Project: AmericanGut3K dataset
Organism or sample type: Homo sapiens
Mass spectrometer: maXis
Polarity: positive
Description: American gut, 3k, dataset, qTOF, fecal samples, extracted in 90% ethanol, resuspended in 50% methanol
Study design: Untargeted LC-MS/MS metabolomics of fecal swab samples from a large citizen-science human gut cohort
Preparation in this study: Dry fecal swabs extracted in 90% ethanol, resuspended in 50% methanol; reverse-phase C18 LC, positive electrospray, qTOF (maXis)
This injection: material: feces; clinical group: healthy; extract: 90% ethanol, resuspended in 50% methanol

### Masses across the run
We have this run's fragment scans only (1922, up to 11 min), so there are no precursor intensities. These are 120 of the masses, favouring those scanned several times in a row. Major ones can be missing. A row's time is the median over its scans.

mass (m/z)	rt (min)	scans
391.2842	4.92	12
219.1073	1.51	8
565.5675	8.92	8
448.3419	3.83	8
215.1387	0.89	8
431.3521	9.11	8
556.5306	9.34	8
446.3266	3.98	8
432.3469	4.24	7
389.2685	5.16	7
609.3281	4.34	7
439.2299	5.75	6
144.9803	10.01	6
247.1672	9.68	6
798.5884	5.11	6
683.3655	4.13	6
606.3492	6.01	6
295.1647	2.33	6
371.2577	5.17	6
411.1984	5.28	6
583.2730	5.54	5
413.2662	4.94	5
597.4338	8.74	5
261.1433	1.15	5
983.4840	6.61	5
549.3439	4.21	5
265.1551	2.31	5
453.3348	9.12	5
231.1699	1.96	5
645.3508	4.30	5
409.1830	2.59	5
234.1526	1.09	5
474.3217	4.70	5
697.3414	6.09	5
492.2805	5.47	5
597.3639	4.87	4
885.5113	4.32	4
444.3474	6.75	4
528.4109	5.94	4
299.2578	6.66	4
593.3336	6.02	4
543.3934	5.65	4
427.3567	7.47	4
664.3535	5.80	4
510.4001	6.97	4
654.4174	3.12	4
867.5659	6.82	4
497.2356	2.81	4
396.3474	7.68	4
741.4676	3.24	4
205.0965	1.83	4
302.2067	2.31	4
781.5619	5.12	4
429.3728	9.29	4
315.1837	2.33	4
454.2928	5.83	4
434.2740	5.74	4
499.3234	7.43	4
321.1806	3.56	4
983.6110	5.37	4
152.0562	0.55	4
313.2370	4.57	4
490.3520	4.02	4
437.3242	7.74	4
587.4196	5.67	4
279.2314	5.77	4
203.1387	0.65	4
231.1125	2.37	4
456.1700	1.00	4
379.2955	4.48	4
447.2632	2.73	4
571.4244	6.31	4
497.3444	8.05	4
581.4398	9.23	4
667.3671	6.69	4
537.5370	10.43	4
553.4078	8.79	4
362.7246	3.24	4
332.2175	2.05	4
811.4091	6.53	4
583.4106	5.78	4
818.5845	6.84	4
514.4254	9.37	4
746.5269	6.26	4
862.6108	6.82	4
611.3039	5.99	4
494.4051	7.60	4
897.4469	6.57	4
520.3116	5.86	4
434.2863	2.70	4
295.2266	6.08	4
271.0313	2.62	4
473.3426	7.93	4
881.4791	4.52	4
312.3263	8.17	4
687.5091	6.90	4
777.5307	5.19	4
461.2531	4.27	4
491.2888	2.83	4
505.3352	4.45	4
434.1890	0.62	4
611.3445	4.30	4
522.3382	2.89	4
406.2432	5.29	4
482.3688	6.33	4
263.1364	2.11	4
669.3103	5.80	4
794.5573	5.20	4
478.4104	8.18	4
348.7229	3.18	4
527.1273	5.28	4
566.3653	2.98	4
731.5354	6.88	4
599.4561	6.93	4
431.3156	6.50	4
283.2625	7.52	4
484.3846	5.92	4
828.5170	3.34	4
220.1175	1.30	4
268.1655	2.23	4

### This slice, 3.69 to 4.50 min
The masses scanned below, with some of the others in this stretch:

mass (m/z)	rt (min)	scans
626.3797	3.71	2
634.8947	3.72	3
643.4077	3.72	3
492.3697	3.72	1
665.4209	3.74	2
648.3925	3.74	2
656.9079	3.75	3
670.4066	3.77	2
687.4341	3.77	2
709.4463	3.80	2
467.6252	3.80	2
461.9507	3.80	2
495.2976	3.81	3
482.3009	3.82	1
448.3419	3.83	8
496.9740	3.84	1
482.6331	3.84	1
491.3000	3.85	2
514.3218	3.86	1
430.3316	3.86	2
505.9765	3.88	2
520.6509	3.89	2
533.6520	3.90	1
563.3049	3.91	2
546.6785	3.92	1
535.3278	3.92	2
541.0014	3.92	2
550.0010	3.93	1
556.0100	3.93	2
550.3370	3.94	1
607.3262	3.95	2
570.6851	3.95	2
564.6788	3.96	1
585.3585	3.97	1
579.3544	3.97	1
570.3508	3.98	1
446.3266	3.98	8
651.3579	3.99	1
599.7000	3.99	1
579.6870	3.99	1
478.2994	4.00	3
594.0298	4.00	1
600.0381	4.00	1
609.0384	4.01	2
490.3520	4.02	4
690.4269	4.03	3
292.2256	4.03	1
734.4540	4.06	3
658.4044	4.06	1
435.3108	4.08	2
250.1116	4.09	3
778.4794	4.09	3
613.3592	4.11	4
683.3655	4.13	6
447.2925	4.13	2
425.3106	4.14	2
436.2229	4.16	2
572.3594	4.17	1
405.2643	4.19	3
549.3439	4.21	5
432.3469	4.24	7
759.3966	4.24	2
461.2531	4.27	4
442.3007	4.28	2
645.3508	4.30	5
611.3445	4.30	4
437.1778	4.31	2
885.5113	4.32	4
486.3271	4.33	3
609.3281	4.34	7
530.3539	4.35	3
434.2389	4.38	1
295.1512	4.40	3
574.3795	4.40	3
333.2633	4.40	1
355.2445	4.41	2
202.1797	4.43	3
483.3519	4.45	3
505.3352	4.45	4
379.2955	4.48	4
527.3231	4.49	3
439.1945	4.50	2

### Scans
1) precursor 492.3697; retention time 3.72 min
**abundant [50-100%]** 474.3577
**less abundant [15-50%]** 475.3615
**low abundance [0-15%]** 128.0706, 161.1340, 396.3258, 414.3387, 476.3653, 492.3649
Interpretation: C29H50NO5+; most likely C29H49NO5 as [M+H]+. No structure assigned. Estimated probability 0.90. Likely class: Steroids and steroid derivatives.

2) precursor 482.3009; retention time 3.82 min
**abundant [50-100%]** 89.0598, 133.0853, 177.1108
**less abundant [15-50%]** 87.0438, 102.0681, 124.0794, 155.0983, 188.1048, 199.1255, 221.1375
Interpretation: By mass alone: 89.0598 C4H9O2+, 87.0438 C4H7O2+.

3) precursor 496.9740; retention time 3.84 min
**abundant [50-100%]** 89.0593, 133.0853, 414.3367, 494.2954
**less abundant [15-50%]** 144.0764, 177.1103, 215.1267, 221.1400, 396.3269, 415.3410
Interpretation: By mass alone: 89.0593 C4H9O2+.

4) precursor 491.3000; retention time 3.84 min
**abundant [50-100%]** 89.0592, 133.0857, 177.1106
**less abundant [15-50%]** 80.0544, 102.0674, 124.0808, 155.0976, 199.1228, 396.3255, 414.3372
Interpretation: Ion formula probably C28H43O7+. A better scan would help confirm this.

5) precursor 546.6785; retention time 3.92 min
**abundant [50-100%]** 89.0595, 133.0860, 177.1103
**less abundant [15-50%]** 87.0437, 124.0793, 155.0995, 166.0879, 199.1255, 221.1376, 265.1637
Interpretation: By mass alone: 133.0860 C6H13O3+, 89.0595 C4H9O2+, 87.0437 C4H7O2+.

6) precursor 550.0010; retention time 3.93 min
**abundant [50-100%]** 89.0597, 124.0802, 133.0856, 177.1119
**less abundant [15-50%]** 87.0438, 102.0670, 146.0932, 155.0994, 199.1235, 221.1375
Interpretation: By mass alone: 89.0597 C4H9O2+, 87.0438 C4H7O2+.

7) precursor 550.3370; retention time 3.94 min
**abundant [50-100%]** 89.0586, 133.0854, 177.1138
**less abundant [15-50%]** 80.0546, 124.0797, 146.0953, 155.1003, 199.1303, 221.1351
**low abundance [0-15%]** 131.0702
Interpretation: By mass alone: 146.0953 C10H12N+, 89.0586 C4H9O2+.

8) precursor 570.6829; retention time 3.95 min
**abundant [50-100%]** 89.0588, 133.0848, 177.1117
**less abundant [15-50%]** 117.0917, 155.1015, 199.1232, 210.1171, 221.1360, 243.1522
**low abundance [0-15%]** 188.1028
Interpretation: By mass alone: 117.0917 C6H13O2+, 89.0588 C4H9O2+.

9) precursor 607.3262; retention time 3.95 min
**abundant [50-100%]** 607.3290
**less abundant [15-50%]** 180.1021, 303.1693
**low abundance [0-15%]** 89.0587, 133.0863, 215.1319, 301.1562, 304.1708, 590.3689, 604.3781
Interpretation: Ion formula probably C27H52NaO13+. Another ion of the same compound would help confirm this.

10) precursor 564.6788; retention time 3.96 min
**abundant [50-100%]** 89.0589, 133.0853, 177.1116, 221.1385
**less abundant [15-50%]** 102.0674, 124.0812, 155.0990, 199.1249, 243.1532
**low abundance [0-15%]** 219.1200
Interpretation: By mass alone: 89.0589 C4H9O2+.

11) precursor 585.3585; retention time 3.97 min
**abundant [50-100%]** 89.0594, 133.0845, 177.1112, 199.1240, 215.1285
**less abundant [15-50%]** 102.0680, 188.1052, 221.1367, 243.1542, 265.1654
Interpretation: By mass alone: 89.0594 C4H9O2+.

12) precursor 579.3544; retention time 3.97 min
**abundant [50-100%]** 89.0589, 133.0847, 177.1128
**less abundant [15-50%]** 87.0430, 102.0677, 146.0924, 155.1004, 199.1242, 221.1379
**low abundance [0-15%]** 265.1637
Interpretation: Ion formula probably C32H51O9+. A better scan would help confirm this. Estimated probability 0.84.

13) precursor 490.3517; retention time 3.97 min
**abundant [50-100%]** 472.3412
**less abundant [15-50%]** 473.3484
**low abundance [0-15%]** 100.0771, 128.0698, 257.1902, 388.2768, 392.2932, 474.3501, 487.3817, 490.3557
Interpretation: Ion formula probably C29H48NO5+. Estimated probability 0.79.

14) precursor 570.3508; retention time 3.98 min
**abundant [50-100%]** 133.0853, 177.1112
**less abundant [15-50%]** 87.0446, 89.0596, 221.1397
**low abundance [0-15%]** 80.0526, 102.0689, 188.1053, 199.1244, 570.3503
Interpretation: Ion formula probably C26H52NO12+. A better scan would help confirm this. Estimated probability 0.75.

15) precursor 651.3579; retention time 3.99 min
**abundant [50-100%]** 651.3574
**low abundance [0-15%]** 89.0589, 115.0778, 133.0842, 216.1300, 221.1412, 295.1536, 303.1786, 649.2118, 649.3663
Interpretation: Ion formula probably C29H56NaO14+. Another ion of the same compound would help confirm this.

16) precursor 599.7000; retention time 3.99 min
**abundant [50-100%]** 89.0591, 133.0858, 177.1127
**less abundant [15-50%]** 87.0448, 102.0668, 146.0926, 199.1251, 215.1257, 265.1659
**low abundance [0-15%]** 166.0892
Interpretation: By mass alone: 89.0591 C4H9O2+, 87.0448 C4H7O2+.

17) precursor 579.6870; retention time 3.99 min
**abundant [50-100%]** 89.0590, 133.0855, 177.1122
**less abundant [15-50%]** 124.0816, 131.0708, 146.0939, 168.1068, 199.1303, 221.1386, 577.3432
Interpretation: By mass alone: 131.0708 C6H11O3+, 89.0590 C4H9O2+.

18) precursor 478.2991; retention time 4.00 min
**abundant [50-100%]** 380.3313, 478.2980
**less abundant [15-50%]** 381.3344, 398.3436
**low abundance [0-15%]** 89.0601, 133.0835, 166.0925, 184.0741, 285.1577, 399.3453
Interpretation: Mass differences fit SO3 to 398.3436. Ion formula probably C27H44NO4S+. Estimated probability 0.63. Likely class: Steroids and steroid derivatives.

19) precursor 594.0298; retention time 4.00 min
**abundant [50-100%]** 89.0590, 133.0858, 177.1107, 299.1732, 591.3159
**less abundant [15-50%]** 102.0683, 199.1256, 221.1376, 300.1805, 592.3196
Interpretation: By mass alone: 89.0590 C4H9O2+.

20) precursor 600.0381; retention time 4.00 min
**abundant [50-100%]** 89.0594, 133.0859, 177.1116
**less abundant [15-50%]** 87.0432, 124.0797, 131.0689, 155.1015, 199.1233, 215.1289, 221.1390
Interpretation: By mass alone: 133.0859 C6H13O3+, 89.0594 C4H9O2+, 87.0432 C4H7O2+.

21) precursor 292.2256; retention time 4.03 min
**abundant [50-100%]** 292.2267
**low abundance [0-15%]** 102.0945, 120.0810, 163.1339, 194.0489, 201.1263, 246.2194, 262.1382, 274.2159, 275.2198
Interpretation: Mass differences fit CH2O2 to 246.2194. Ion formula probably C18H30NO2+.

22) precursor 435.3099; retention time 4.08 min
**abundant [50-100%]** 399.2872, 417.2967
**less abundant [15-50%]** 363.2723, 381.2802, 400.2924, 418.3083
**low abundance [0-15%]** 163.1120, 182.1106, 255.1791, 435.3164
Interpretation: Ion formula C26H43O5+; adduct and structure open. Estimated probability 0.97.

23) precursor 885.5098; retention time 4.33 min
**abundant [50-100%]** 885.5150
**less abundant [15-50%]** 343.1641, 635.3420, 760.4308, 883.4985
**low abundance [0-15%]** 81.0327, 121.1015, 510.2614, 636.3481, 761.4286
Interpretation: By mass alone: 121.1015 C9H13+.

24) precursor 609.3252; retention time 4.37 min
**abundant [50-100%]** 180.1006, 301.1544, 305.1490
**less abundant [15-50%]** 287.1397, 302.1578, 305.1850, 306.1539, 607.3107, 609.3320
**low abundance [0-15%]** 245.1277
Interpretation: C33H45N4O7+; most likely C33H44N4O7 as [M+H]+. No structure assigned. Estimated probability 0.91. Likely class: Tetrapyrroles and derivatives. A better scan would help confirm this.

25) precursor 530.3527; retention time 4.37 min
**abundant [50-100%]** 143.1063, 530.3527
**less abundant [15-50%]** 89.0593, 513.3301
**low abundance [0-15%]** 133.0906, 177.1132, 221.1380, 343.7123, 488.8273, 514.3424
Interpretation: [M+NH4]+ of C24H48O11; best candidate, uncertain: CCCCCC(=O)OCCOCCOCCOCCOCCOCCOCCOCCOCCO. A better scan would help confirm this. Estimated probability 0.67.
Structure candidates for C24H48O11 [M+NH4]+, most likely first:
  CCCCCC(=O)OCCOCCOCCOCCOCCOCCOCCOCCOCCO (67%)
  none of these (33%)

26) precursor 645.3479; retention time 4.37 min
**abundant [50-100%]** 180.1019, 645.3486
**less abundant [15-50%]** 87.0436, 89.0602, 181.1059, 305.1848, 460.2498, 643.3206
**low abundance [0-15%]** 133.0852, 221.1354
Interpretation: By mass alone: 89.0602 C4H9O2+, 87.0436 C4H7O2+.

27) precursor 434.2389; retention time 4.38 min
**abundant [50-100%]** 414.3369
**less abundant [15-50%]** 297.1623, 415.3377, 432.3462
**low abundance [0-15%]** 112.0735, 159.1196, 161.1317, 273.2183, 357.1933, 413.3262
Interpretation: Ion formula probably C20H36NO9+. A better scan would help confirm this. Some main peaks are unassigned, so the spectrum may be mixed.

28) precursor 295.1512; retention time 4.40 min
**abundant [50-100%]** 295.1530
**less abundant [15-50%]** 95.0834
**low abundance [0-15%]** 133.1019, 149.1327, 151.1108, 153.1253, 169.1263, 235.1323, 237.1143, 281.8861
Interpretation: Ion formula probably C14H24NaO5+.

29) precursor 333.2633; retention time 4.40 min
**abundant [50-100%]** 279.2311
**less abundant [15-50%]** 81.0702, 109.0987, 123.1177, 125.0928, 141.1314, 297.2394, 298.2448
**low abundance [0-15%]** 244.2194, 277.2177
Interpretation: Mass differences fit 3 H2O to 279.2311. C18H37O5+; most likely C18H36O5 as [M+H]+. No structure assigned.

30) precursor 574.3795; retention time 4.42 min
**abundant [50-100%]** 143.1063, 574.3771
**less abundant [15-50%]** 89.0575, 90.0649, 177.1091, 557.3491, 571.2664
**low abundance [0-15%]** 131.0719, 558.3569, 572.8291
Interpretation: Ion formula C26H56NO12+; adduct and structure open. A better scan would help confirm this. Estimated probability 0.93.

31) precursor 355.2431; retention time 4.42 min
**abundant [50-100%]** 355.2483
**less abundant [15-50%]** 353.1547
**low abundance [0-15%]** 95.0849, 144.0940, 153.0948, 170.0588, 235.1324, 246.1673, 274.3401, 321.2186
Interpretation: Comes out with scan 29, and together they fit one molecule, C18H36O5, as [M+H]+ there and [M+Na]+ here. From this scan alone: By mass alone: 95.0849 C7H11+.

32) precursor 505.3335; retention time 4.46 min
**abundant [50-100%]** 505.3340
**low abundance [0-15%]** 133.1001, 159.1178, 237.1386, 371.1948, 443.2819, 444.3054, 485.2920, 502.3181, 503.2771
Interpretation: Ion formula probably C26H49O9+. A better scan would help confirm this.

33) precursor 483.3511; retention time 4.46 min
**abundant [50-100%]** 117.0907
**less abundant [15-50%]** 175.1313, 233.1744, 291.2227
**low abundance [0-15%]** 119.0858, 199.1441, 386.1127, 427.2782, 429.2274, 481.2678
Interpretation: Likely PPG (8), CC(O)COC(C)COC(C)COC(C)COC(C)COC(C)COC(C)COC(C)CO (C24H50O9, [M+H]+). Estimated probability 0.83. Likely class: Organooxygen compounds.
Structure candidates for C24H50O9 [M+H]+, most likely first:
  PPG (8), CC(O)COC(C)COC(C)COC(C)COC(C)COC(C)COC(C)COC(C)CO (83%)
  CC(O)COC(C)COC(C)COC(C)COCC(C)OCC(C)OCC(C)OCC(C)O (4%)
  none of these (13%)

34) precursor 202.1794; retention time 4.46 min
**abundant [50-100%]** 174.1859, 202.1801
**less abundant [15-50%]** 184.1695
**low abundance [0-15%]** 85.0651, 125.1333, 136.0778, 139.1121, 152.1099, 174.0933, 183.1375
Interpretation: Mass differences fit H2O to 184.1695. C11H24NO2+; most likely C11H23NO2 as [M+H]+. No structure assigned. Estimated probability 0.84.
Structure candidates for C11H23NO2 [M+H]+, most likely first:
  11-aminoundecanoicacid, NCCCCCCCCCCC(=O)O (13%)
  none of these (87%)

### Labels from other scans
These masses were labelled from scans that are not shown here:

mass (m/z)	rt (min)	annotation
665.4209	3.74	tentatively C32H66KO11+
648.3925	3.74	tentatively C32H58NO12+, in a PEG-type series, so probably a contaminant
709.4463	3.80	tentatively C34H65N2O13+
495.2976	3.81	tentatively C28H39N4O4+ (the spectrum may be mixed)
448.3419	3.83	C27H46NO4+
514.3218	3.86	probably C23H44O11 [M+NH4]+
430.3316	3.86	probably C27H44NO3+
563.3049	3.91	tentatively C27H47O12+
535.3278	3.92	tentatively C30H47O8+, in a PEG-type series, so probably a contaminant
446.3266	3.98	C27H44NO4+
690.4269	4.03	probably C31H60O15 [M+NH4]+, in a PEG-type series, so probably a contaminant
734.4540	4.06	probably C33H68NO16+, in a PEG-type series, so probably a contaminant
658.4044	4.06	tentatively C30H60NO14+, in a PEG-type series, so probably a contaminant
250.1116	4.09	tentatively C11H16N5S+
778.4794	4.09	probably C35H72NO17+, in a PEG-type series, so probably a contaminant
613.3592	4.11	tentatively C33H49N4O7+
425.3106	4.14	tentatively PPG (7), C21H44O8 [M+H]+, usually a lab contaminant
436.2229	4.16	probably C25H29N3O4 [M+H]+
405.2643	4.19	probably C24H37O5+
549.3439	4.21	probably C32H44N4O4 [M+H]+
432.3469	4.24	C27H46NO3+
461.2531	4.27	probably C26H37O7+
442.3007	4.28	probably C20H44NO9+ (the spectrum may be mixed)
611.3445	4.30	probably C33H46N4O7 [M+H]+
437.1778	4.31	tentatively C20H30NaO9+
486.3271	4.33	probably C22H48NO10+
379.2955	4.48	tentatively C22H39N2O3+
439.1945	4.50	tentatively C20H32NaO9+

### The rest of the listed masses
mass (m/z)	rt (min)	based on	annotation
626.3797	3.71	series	probably a PEG-type polymer or detergent, in a series 44.026 Da apart in neutral mass
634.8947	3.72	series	probably a PEG-type polymer or detergent, in a series 44.026 Da apart in neutral mass
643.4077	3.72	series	probably a PEG-type polymer or detergent, in a series 44.026 Da apart in neutral mass
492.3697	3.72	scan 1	probably C29H49NO5 [M+H]+
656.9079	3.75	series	probably a PEG-type polymer or detergent, in a series 44.026 Da apart in neutral mass
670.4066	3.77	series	probably a PEG-type polymer or detergent, in a series 44.026 Da apart in neutral mass
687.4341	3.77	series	probably a PEG-type polymer or detergent, in a series 44.026 Da apart in neutral mass
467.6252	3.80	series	probably a PEG-type polymer or detergent, in a series 44.026 Da apart in neutral mass
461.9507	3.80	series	probably a PEG-type polymer or detergent, in a series 44.026 Da apart in neutral mass
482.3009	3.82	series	probably a PEG-type polymer or detergent, in a series 44.026 Da apart in neutral mass
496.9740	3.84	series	probably a PEG-type polymer or detergent, in a series 44.026 Da apart in neutral mass
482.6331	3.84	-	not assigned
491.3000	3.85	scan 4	tentatively C28H43O7+, in a PEG-type series, so probably a contaminant
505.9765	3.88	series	probably a PEG-type polymer or detergent, in a series 44.026 Da apart in neutral mass
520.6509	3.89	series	probably a PEG-type polymer or detergent, in a series 44.026 Da apart in neutral mass
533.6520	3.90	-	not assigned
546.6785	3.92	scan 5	not assigned
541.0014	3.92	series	probably a PEG-type polymer or detergent, in a series 44.026 Da apart in neutral mass
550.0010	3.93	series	probably a PEG-type polymer or detergent, in a series 44.026 Da apart in neutral mass
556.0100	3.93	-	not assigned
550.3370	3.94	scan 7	not assigned
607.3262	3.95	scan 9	tentatively C27H52NaO13+
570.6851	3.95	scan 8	not assigned
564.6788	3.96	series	probably a PEG-type polymer or detergent, in a series 44.026 Da apart in neutral mass
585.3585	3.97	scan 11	not assigned
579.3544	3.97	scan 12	tentatively C32H51O9+, in a PEG-type series, so probably a contaminant
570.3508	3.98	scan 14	tentatively C26H52NO12+, in a PEG-type series, so probably a contaminant
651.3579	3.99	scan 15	tentatively C29H56NaO14+
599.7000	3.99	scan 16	not assigned
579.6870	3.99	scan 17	not assigned
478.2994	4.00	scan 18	tentatively C27H44NO4S+
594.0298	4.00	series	probably a PEG-type polymer or detergent, in a series 44.026 Da apart in neutral mass
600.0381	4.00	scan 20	not assigned
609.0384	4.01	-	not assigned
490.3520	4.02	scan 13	tentatively C29H48NO5+
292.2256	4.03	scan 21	tentatively C18H30NO2+
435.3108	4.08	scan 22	C26H43O5+
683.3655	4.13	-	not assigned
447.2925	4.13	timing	probably [M+Na]+ of the molecule that gives 425.3106 (tentatively PPG (7)), usually a lab contaminant
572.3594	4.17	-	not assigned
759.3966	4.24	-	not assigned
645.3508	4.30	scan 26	not assigned
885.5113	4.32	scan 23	not assigned
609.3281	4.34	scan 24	probably C33H44N4O7 [M+H]+
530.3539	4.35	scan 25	tentatively CCCCCC(=O)OCCOCCOCCOCCOCCOCCOCCOCCOCCO, C24H48O11 [M+NH4]+, usually a lab contaminant
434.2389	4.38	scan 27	tentatively C20H36NO9+ (the spectrum may be mixed)
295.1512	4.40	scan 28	tentatively C14H24NaO5+
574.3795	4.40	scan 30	probably C26H56NO12+
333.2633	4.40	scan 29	probably C18H36O5 [M+H]+
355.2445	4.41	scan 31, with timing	probably [M+Na]+ of the molecule that gives 333.2633 (C18H36O5)
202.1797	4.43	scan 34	probably C11H23NO2 [M+H]+
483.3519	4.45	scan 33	likely PPG (8), C24H50O9 [M+H]+, usually a lab contaminant
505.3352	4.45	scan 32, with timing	tentatively C26H49O9+, though it may just be [M+Na]+ of the molecule that gives 483.3519 (likely PPG (8)), usually a lab contaminant
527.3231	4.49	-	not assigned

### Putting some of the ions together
- At 4.14 min, 2 masses probably come from one molecule, tentatively PPG (7) (C21H44O8), usually a lab contaminant: 425.3106 [M+H]+ and 447.2925 [M+Na]+.
- At 4.40 min, 2 masses probably come from one molecule, C18H36O5: 333.2633 [M+H]+ and 355.2445 [M+Na]+.